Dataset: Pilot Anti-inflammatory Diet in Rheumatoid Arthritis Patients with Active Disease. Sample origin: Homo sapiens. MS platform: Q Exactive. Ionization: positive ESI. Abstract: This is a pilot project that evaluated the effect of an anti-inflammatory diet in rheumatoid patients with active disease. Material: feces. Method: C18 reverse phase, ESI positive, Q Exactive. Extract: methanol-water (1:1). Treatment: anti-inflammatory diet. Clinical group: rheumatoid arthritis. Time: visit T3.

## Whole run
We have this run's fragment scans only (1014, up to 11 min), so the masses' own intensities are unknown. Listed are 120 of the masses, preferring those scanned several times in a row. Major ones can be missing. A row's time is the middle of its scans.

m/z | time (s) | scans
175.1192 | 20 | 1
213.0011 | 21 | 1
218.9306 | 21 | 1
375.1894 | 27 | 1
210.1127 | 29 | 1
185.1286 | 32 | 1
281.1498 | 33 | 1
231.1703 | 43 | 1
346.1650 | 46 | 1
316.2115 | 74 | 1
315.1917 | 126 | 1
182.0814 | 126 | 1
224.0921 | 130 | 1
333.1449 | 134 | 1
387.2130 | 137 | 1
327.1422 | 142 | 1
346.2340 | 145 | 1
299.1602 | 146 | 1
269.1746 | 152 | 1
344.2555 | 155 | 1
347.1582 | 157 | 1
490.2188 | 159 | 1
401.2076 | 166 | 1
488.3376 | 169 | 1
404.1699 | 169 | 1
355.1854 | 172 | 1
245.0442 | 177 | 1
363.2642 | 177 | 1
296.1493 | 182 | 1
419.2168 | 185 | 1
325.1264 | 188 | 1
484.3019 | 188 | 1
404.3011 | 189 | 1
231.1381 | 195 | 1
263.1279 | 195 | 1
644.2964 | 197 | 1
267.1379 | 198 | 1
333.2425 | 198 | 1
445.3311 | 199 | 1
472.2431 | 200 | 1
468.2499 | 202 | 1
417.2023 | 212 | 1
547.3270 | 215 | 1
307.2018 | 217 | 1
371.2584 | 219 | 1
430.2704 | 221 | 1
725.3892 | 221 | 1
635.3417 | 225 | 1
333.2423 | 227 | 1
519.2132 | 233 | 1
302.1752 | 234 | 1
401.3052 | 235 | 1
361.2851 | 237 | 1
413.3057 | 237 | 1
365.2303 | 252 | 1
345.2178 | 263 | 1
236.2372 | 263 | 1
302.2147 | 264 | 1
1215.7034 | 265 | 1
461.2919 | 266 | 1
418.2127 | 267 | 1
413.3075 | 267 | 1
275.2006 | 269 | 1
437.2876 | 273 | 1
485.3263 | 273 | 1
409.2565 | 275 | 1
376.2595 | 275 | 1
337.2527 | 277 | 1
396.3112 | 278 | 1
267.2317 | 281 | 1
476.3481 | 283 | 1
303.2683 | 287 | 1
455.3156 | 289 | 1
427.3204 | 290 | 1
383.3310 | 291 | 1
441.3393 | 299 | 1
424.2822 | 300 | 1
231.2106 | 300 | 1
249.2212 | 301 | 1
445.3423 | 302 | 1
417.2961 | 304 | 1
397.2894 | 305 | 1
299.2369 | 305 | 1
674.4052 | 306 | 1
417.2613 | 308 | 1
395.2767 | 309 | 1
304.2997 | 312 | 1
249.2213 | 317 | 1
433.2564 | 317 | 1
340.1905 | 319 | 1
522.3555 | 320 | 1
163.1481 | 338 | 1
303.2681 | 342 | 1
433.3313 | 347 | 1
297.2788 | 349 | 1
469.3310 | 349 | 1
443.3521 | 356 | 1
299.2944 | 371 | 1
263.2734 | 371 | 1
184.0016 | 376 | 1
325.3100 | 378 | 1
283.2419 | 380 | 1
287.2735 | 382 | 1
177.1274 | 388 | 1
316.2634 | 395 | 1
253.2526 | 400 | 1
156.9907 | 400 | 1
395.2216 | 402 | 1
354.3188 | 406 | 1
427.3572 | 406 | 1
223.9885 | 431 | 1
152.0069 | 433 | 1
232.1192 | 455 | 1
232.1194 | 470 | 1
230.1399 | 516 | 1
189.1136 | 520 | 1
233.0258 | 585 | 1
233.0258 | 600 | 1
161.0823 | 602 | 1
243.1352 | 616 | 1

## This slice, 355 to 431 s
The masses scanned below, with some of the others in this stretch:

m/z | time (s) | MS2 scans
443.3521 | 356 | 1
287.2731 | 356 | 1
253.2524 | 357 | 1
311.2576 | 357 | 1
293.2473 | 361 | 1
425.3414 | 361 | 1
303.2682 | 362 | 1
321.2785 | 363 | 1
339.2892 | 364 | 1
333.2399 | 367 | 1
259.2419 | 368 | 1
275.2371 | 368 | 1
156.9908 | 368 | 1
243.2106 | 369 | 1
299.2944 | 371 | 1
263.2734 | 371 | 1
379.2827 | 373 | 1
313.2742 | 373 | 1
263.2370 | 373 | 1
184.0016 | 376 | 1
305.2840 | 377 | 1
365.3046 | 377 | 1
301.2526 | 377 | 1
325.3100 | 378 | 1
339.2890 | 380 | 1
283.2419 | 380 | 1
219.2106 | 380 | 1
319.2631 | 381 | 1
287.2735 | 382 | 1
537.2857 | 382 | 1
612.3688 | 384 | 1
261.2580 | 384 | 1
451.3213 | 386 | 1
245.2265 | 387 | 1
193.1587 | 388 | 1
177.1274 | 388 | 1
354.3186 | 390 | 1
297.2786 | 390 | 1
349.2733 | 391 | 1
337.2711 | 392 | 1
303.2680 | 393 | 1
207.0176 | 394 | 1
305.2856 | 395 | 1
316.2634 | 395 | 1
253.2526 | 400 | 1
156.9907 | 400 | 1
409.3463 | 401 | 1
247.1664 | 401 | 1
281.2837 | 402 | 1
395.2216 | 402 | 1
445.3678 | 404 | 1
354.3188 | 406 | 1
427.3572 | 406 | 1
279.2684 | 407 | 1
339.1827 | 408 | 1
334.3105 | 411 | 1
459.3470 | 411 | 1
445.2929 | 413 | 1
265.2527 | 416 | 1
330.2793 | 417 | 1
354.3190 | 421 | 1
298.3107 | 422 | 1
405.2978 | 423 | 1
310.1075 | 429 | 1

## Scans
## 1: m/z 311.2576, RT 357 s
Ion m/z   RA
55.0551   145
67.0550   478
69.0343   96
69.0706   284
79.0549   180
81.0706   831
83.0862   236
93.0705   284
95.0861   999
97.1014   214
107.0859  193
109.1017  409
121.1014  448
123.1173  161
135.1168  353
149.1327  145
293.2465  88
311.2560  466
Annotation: The ion is C19H35O3+. Likely class: Fatty Acyls.
Peak formulas, by exact mass: 55.0551 C4H7+ | 67.0550 C5H7+ | 69.0343 C4H5O+ | 69.0706 C5H9+ | 79.0549 C6H7+ | 81.0706 C6H9+ | 83.0862 C6H11+ | 93.0705 C7H9+ | 95.0861 C7H11+ | 97.1014 C7H13+ | 107.0859 C8H11+ | 109.1017 C8H13+ | 121.1014 C9H13+ | 123.1173 C9H15+ | 135.1168 C10H15+ | 149.1327 C11H17+ | 311.2560 precursor

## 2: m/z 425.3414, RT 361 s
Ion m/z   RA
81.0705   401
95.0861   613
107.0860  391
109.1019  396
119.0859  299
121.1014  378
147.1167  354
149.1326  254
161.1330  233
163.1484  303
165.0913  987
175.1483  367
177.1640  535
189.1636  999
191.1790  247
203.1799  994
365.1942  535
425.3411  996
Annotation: The ion is C29H45O2+.
Structure candidates for C29H44O2 [M+H]+, most likely first: CC1CCCC2(C)CCC3(C)C(=CC=C4C5(C)CCCC(C)(C(=O)O)C5CCC43C)C12 (8%) | CC1=CCCC2(C)C1CCC1(C)C2CC=C2C3CC(C)(C)CCC3(C(=O)O)CCC21C (in silico) (6%) | CC1=CCCC2(C)C1CCC1(C)C2CC=C2C3C(C)C(C)CCC3(C(=O)O)CCC21C (in silico) (3%) | not listed (83%)
Peak formulas, by exact mass: 81.0705 C6H9+ | 95.0861 C7H11+ | 107.0860 C8H11+ | 109.1019 C8H13+ | 119.0859 C9H11+ | 121.1014 C9H13+ | 147.1167 C11H15+ | 149.1326 C11H17+ | 161.1330 C12H17+ | 163.1484 C12H19+ | 165.0913 C10H13O2+ | 175.1483 C13H19+ | 177.1640 C13H21+ | 189.1636 C14H21+ | 191.1790 C14H23+ | 203.1799 C15H23+ | 425.3411 precursor

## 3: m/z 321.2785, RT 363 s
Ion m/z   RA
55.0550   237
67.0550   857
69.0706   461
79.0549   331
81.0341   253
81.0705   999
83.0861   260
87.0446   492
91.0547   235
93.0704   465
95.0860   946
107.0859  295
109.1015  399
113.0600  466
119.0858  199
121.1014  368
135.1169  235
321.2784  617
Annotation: The ion is C21H37O2+.
Peak formulas, by exact mass: 55.0550 C4H7+ | 67.0550 C5H7+ | 69.0706 C5H9+ | 79.0549 C6H7+ | 81.0341 C5H5O+ | 81.0705 C6H9+ | 83.0861 C6H11+ | 87.0446 C4H7O2+ | 91.0547 C7H7+ | 93.0704 C7H9+ | 95.0860 C7H11+ | 107.0859 C8H11+ | 109.1015 C8H13+ | 113.0600 C6H9O2+ | 119.0858 C9H11+ | 121.1014 C9H13+ | 135.1169 C10H15+ | 321.2784 precursor

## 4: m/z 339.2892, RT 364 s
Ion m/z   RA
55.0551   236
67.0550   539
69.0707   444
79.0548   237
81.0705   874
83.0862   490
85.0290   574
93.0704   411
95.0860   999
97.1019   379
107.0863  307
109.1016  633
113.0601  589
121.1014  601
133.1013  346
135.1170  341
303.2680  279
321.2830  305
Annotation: The ion is C21H39O3+.
Peak formulas, by exact mass: 55.0551 C4H7+ | 67.0550 C5H7+ | 69.0707 C5H9+ | 79.0548 C6H7+ | 81.0705 C6H9+ | 83.0862 C6H11+ | 85.0290 C4H5O2+ | 93.0704 C7H9+ | 95.0860 C7H11+ | 97.1019 C7H13+ | 107.0863 C8H11+ | 109.1016 C8H13+ | 113.0601 C6H9O2+ | 121.1014 C9H13+ | 133.1013 C10H13+ | 135.1170 C10H15+

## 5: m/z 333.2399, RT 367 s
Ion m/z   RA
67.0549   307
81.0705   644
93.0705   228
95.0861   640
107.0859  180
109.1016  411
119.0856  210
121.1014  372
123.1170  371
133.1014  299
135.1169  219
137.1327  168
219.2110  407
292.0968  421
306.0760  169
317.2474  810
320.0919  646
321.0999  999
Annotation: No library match. No confident formula. Small ions: 137.1327 C10H17+, 135.1169 C10H15+, 133.1014 C10H13+, 123.1170 C9H15+, 121.1014 C9H13+, 119.0856 C9H11+, 109.1016 C8H13+, 107.0859 C8H11+, 95.0861 C7H11+, 93.0705 C7H9+, 81.0705 C6H9+, 67.0549 C5H7+.

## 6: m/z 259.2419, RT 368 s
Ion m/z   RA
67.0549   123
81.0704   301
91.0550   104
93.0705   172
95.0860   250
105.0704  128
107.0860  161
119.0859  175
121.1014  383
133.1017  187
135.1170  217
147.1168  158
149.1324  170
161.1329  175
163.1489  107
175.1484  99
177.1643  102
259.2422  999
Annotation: The ion is C19H31+.
Peak formulas, by exact mass: 67.0549 C5H7+ | 81.0704 C6H9+ | 91.0550 C7H7+ | 93.0705 C7H9+ | 95.0860 C7H11+ | 105.0704 C8H9+ | 107.0860 C8H11+ | 119.0859 C9H11+ | 121.1014 C9H13+ | 133.1017 C10H13+ | 135.1170 C10H15+ | 147.1168 C11H15+ | 149.1324 C11H17+ | 161.1329 C12H17+ loss of C7H14 | 163.1489 C12H19+ loss of C7H12 | 175.1484 C13H19+ loss of C6H12 | 177.1643 C13H21+ loss of C6H10 | 259.2422 precursor

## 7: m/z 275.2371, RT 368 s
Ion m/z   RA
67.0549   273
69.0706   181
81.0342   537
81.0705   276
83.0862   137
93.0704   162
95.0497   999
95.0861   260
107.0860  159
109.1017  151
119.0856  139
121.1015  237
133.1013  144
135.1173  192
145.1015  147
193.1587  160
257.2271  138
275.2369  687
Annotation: The ion is C19H31O+.
Peak formulas, by exact mass: 67.0549 C5H7+ | 69.0706 C5H9+ | 81.0342 C5H5O+ | 81.0705 C6H9+ | 83.0862 C6H11+ | 93.0704 C7H9+ | 95.0497 C6H7O+ | 95.0861 C7H11+ | 107.0860 C8H11+ | 109.1017 C8H13+ | 119.0856 C9H11+ | 121.1015 C9H13+ | 133.1013 C10H13+ | 135.1173 C10H15+ | 145.1015 C11H13+ | 193.1587 C13H21O+ loss of C6H10 | 257.2271 C19H29+ loss of H2O | 275.2369 precursor

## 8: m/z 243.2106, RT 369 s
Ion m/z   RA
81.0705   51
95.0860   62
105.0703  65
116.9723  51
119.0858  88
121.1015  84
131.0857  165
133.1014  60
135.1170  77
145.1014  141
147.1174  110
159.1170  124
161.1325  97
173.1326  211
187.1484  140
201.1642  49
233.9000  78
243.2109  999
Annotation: The ion is C18H27+.
Structure candidates for C18H28O [M+H-H2O]+, most likely first: CCC=CCC=CCC=CC=CC(O)CC=CCC (in silico) (4%) | CCC=CCC=CC=CC(O)CC=CCC=CCC (in silico) (3%) | CCC=CCC=CCC=CCC=CC=CC(O)CC (in silico) (3%) | not listed (90%)
Peak formulas, by exact mass: 81.0705 C6H9+ | 95.0860 C7H11+ | 105.0703 C8H9+ | 119.0858 C9H11+ | 121.1015 C9H13+ | 131.0857 C10H11+ | 133.1014 C10H13+ | 135.1170 C10H15+ | 145.1014 C11H13+ loss of C7H14 | 147.1174 C11H15+ loss of C7H12 | 159.1170 C12H15+ loss of C6H12 | 161.1325 C12H17+ loss of C6H10 | 173.1326 C13H17+ loss of C5H10 | 187.1484 C14H19+ loss of C4H8 | 201.1642 C15H21+ loss of C3H6 | 243.2109 precursor

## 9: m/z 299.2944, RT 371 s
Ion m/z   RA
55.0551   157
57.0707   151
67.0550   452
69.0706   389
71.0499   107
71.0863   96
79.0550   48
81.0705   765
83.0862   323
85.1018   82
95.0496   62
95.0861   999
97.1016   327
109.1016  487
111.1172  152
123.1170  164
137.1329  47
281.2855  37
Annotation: Likely formula C19H38O2 ([M+H]+, ion C19H39O2+).
Structure candidates for C19H38O2 [M+H]+, most likely first: nonadec-10-ene-1,2-diol, CCCCCCCCC=CCCCCCCCC(O)CO (7%) | 10-hydroxynonadecan-2-one, CCCCCCCCCC(O)CCCCCCCC(C)=O (5%) | not listed (88%)
Peak formulas, by exact mass: 55.0551 C4H7+ | 57.0707 C4H9+ | 67.0550 C5H7+ | 69.0706 C5H9+ | 71.0499 C4H7O+ | 71.0863 C5H11+ | 79.0550 C6H7+ | 81.0705 C6H9+ | 83.0862 C6H11+ | 85.1018 C6H13+ | 95.0861 C7H11+ | 97.1016 C7H13+ | 109.1016 C8H13+ | 111.1172 C8H15+ | 123.1170 C9H15+ | 137.1329 C10H17+

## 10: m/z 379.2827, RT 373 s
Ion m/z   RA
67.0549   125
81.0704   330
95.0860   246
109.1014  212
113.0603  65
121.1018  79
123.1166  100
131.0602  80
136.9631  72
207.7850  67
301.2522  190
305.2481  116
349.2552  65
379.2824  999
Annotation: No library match. No confident formula. Small ions: 123.1166 C9H15+, 121.1018 C9H13+, 113.0603 C6H9O2+, 109.1014 C8H13+, 95.0860 C7H11+, 81.0704 C6H9+, 67.0549 C5H7+.

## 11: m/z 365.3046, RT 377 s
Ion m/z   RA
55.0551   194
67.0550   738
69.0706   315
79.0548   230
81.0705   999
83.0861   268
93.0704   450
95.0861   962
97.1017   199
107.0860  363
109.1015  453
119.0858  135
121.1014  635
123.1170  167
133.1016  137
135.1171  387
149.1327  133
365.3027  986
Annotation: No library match. No confident formula. Small ions: 149.1327 C11H17+, 135.1171 C10H15+, 133.1016 C10H13+, 123.1170 C9H15+, 121.1014 C9H13+, 119.0858 C9H11+, 109.1015 C8H13+, 107.0860 C8H11+, 97.1017 C7H13+, 95.0861 C7H11+, 93.0704 C7H9+, 83.0861 C6H11+, 81.0705 C6H9+, 79.0548 C6H7+.

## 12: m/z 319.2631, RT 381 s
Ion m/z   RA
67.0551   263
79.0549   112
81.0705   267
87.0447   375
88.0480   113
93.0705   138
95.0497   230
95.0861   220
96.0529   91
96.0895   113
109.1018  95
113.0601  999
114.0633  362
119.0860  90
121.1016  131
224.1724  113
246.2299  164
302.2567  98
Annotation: Tentatively the lipid FA 20:4 methyl ester (C21H34O2, [M+H]+).
Peak formulas, by exact mass: 67.0551 C5H7+ | 79.0549 C6H7+ | 81.0705 C6H9+ | 87.0447 C4H7O2+ | 93.0705 C7H9+ | 95.0497 C6H7O+ | 95.0861 C7H11+ | 109.1018 C8H13+ | 113.0601 C6H9O2+ | 119.0860 C9H11+ | 121.1016 C9H13+

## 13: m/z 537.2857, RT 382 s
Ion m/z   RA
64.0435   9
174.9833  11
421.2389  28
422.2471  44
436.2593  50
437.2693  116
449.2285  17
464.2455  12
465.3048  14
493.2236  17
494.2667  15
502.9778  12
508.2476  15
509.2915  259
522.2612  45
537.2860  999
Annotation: Likely formula C33H36N4O3 ([M+H]+, ion C33H37N4O3+).
Structure candidates for C33H36N4O3 [M+H]+, most likely first: C=Cc1c(C)c2[nH]c1=CC1=NC(=Cc3[nH]c4c(c3C)C(=O)OC(=O)C4C3N=C(C=2)C(C)C3CCC)C(CC)=C1C (14%) | C=Cc1c(C)c2cc3nc(c(C)c4nc(cc5[nH]c(cc1[nH]2)c(C)c5CC)C(C)=C4)C(CCC(=O)OC=O)C3C (10%) | C=Cc1c2[nH]c(c1C)C=C1NC(=C3CC(=O)OC(=O)c4c3[nH]c(c4C)C=c3[nH]c(c(C)c3CC)=C2)C(CC)C1C (4%) | not listed (72%)
Peak formulas, by exact mass: 421.2389 C28H29N4+ | 422.2471 C28H30N4+• | 493.2236 C30H29N4O3+ loss of C3H8 | 509.2915 C32H37N4O2+ loss of CO | 537.2860 precursor

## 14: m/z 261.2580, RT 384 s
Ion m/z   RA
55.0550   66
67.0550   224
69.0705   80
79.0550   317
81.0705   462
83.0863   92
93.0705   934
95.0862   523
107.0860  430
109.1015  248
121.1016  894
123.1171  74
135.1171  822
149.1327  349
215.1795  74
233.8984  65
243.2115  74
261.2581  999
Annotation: The ion is C19H33+.
Peak formulas, by exact mass: 55.0550 C4H7+ | 67.0550 C5H7+ | 69.0705 C5H9+ | 79.0550 C6H7+ | 81.0705 C6H9+ | 83.0863 C6H11+ | 93.0705 C7H9+ | 95.0862 C7H11+ | 107.0860 C8H11+ | 109.1015 C8H13+ | 121.1016 C9H13+ | 123.1171 C9H15+ | 135.1171 C10H15+ | 149.1327 C11H17+ | 261.2581 precursor

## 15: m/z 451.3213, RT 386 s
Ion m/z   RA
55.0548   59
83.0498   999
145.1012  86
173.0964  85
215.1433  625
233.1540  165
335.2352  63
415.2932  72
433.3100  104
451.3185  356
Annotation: Ion formula probably C30H43O3+.
Peak formulas, by exact mass: 55.0548 C4H7+ | 83.0498 C5H7O+ | 145.1012 C11H13+ | 173.0964 C12H13O+ | 215.1433 C15H19O+ | 233.1540 C15H21O2+ | 433.3100 C30H41O2+ loss of H2O | 451.3185 precursor

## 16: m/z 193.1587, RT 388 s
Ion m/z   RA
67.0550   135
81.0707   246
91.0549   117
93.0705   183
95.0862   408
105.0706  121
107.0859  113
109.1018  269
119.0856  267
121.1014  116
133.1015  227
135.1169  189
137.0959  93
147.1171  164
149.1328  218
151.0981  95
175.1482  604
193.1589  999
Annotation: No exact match. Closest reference: 12-Hydroxy lauric acid, O=C(O)CCCCCCCCCCCO ([M+H-2H2O]+ 181.1587), shifted by +12.0000 (+C). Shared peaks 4, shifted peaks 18. That gives C13H21O+. The formula is firmer than the structure.
Peak formulas, by exact mass: 67.0550 C5H7+ | 81.0707 C6H9+ | 91.0549 C7H7+ | 93.0705 C7H9+ | 95.0862 C7H11+ loss of C6H10O | 105.0706 C8H9+ loss of C5H12O | 107.0859 C8H11+ loss of C5H10O | 109.1018 C8H13+ loss of C5H8O | 119.0856 C9H11+ loss of C4H10O | 121.1014 C9H13+ loss of C4H8O | 133.1015 C10H13+ loss of C3H8O | 135.1169 C10H15+ loss of C3H6O | 137.0959 C9H13O+ loss of C4H8 | 147.1171 C11H15+ loss of C2H6O | 149.1328 C11H17+ loss of C2H4O | 175.1482 C13H19+ loss of H2O | 193.1589 precursor

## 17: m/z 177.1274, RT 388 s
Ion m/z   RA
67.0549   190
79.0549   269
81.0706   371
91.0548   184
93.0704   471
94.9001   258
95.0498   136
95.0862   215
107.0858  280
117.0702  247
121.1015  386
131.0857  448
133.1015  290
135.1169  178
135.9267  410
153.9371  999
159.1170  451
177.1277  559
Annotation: The ion is C12H17O+.
Peak formulas, by exact mass: 67.0549 C5H7+ | 79.0549 C6H7+ loss of C6H10O | 81.0706 C6H9+ loss of C6H8O | 91.0548 C7H7+ loss of C5H10O | 93.0704 C7H9+ loss of C5H8O | 95.0498 C6H7O+ loss of C6H10 | 95.0862 C7H11+ loss of C5H6O | 107.0858 C8H11+ loss of C4H6O | 117.0702 C9H9+ loss of C3H8O | 121.1015 C9H13+ loss of C3H4O | 131.0857 C10H11+ loss of C2H6O | 133.1015 C10H13+ loss of C2H4O | 135.1169 C10H15+ loss of C2H2O | 159.1170 C12H15+ loss of H2O | 177.1277 precursor

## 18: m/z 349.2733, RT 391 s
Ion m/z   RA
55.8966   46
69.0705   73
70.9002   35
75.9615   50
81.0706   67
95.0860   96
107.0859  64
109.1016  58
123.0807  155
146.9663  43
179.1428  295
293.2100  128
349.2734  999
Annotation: Likely formula C22H36O3 ([M+H]+, ion C22H37O3+). A better scan would help confirm this.
Structure candidates for C22H36O3 [M+H]+, most likely first: 12,15-Epoxy-13,14-dimethyleicosa-10,12,14-trienoic acid, CCCCCc1oc(C=CCCCCCCCCC(=O)O)c(C)c1C (45%) | 10-(4-octylfuran-3-yl)dec-8-enoic acid, CCCCCCCCc1cocc1CC=CCCCCCCC(=O)O (4%) | not listed (51%)
Peak formulas, by exact mass: 69.0705 C5H9+ | 81.0706 C6H9+ | 95.0860 C7H11+ | 107.0859 C8H11+ | 109.1016 C8H13+ | 123.0807 C8H11O+ | 179.1428 C12H19O+ | 349.2734 precursor

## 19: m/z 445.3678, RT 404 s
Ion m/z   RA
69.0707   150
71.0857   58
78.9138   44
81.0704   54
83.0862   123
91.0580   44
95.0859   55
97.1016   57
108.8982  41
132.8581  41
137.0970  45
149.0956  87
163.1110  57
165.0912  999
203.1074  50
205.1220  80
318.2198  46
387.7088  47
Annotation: Likely formula C29H48O3 ([M+H]+, ion C29H49O3+).
Structure candidates for C29H48O3 [M+H]+, most likely first: Cc1c(C)c2c(c(C)c1O)CC(=O)C(C)(CCCC(C)CCCC(C)CCCC(C)C)O2 (13%) | Cc1c(C)c2c(c(C)c1O)CCC(C)(CCCC(C)CCCC(C)CCCC1(C)CO1)O2 (in silico) (3%) | not listed (84%)
Peak formulas, by exact mass: 69.0707 C5H9+ | 71.0857 C5H11+ | 81.0704 C6H9+ | 83.0862 C6H11+ | 95.0859 C7H11+ | 97.1016 C7H13+ | 137.0970 C9H13O+ | 149.0956 C10H13O+ | 165.0912 C10H13O2+ | 203.1074 C13H15O2+ | 205.1220 C13H17O2+

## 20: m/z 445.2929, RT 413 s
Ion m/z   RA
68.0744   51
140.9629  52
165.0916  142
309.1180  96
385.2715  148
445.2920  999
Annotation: Ion formula probably C25H42NaO5+.
Peak formulas, by exact mass: 165.0916 C10H13O2+ | 385.2715 C23H38NaO3+ loss of C2H4O2 | 445.2920 precursor

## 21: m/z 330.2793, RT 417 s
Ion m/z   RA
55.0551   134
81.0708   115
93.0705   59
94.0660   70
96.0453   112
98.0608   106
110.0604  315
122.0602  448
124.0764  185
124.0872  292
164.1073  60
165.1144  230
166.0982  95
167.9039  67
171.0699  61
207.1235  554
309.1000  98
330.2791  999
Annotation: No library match. No confident formula. Small ions: 164.1073 C10H14NO+, 124.0872 C6H10N3+, 124.0764 C7H10NO+, 122.0602 C7H8NO+, 110.0604 C6H8NO+, 98.0608 C5H8NO+, 93.0705 C7H9+.

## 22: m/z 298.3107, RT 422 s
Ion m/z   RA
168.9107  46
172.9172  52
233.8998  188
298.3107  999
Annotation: The ion is C19H40NO+.

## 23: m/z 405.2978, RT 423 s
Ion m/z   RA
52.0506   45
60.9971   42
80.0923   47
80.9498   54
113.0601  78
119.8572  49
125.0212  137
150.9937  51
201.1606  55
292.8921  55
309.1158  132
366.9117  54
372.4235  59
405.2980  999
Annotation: The ion is C23H42NaO4+. Another ion of the same compound would help confirm this.

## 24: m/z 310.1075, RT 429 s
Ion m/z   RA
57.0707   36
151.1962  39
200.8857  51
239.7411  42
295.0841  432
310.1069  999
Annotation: Likely formula C18H15NO4 ([M+H]+, ion C18H16NO4+).
Peak formulas, by exact mass: 57.0707 C4H9+ | 295.0841 C17H13NO4+• | 310.1069 precursor

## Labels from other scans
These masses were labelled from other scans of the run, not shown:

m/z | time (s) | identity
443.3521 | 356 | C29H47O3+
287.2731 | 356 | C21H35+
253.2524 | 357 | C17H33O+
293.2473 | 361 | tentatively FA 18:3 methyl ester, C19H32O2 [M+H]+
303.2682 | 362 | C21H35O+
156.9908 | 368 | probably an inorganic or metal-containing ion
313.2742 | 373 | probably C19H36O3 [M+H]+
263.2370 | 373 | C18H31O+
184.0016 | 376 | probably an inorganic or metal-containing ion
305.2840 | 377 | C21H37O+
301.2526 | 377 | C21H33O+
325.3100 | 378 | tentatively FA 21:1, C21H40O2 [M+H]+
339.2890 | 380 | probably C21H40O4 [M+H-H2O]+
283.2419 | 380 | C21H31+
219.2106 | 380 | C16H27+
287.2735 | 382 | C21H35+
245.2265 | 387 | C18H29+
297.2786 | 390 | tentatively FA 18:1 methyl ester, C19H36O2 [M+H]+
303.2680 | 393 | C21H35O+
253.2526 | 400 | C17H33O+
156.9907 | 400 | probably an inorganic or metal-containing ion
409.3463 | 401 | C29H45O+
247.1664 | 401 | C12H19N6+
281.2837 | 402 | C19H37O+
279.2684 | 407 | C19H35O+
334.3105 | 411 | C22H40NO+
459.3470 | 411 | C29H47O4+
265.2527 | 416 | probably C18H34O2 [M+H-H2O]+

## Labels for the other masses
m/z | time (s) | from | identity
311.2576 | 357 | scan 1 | C19H35O3+
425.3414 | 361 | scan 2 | C29H45O2+
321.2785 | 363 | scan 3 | C21H37O2+
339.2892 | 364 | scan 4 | C21H39O3+
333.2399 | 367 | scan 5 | unknown
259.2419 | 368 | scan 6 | C19H31+
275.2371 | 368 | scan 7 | C19H31O+
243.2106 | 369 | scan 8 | C18H27+
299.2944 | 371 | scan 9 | probably C19H38O2 [M+H]+
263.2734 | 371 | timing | probably [M+H-2H2O]+ of the molecule that gives 299.2944 (C19H38O2)
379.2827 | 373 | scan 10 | unknown
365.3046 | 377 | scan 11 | unknown
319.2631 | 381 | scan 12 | tentatively FA 20:4 methyl ester, C21H34O2 [M+H]+
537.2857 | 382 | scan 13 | probably C33H36N4O3 [M+H]+
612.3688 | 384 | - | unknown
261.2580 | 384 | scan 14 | C19H33+
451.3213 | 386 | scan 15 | tentatively C30H43O3+
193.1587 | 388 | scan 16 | C13H21O+
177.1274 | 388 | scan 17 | C12H17O+
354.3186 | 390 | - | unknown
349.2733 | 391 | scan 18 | probably C22H36O3 [M+H]+
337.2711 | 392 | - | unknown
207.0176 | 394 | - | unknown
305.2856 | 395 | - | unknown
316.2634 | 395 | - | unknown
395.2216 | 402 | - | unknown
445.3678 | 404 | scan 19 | probably C29H48O3 [M+H]+
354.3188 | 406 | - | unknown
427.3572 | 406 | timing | probably [M+H-H2O]+ of the molecule that gives 445.3678 (C29H48O3)
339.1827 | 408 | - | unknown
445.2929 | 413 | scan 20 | tentatively C25H42NaO5+
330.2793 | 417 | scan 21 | unknown
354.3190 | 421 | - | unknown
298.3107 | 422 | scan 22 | probably C19H40NO+
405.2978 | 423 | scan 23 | probably C23H42NaO4+
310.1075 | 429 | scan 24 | probably C18H15NO4 [M+H]+

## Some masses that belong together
- At 371 s, 2 masses probably come from one molecule, C19H38O2: 299.2944 [M+H]+ and 263.2734 [M+H-2H2O]+.
- At 404 s, 2 masses probably come from one molecule, C29H48O3: 445.3678 [M+H]+ and 427.3572 [M+H-H2O]+.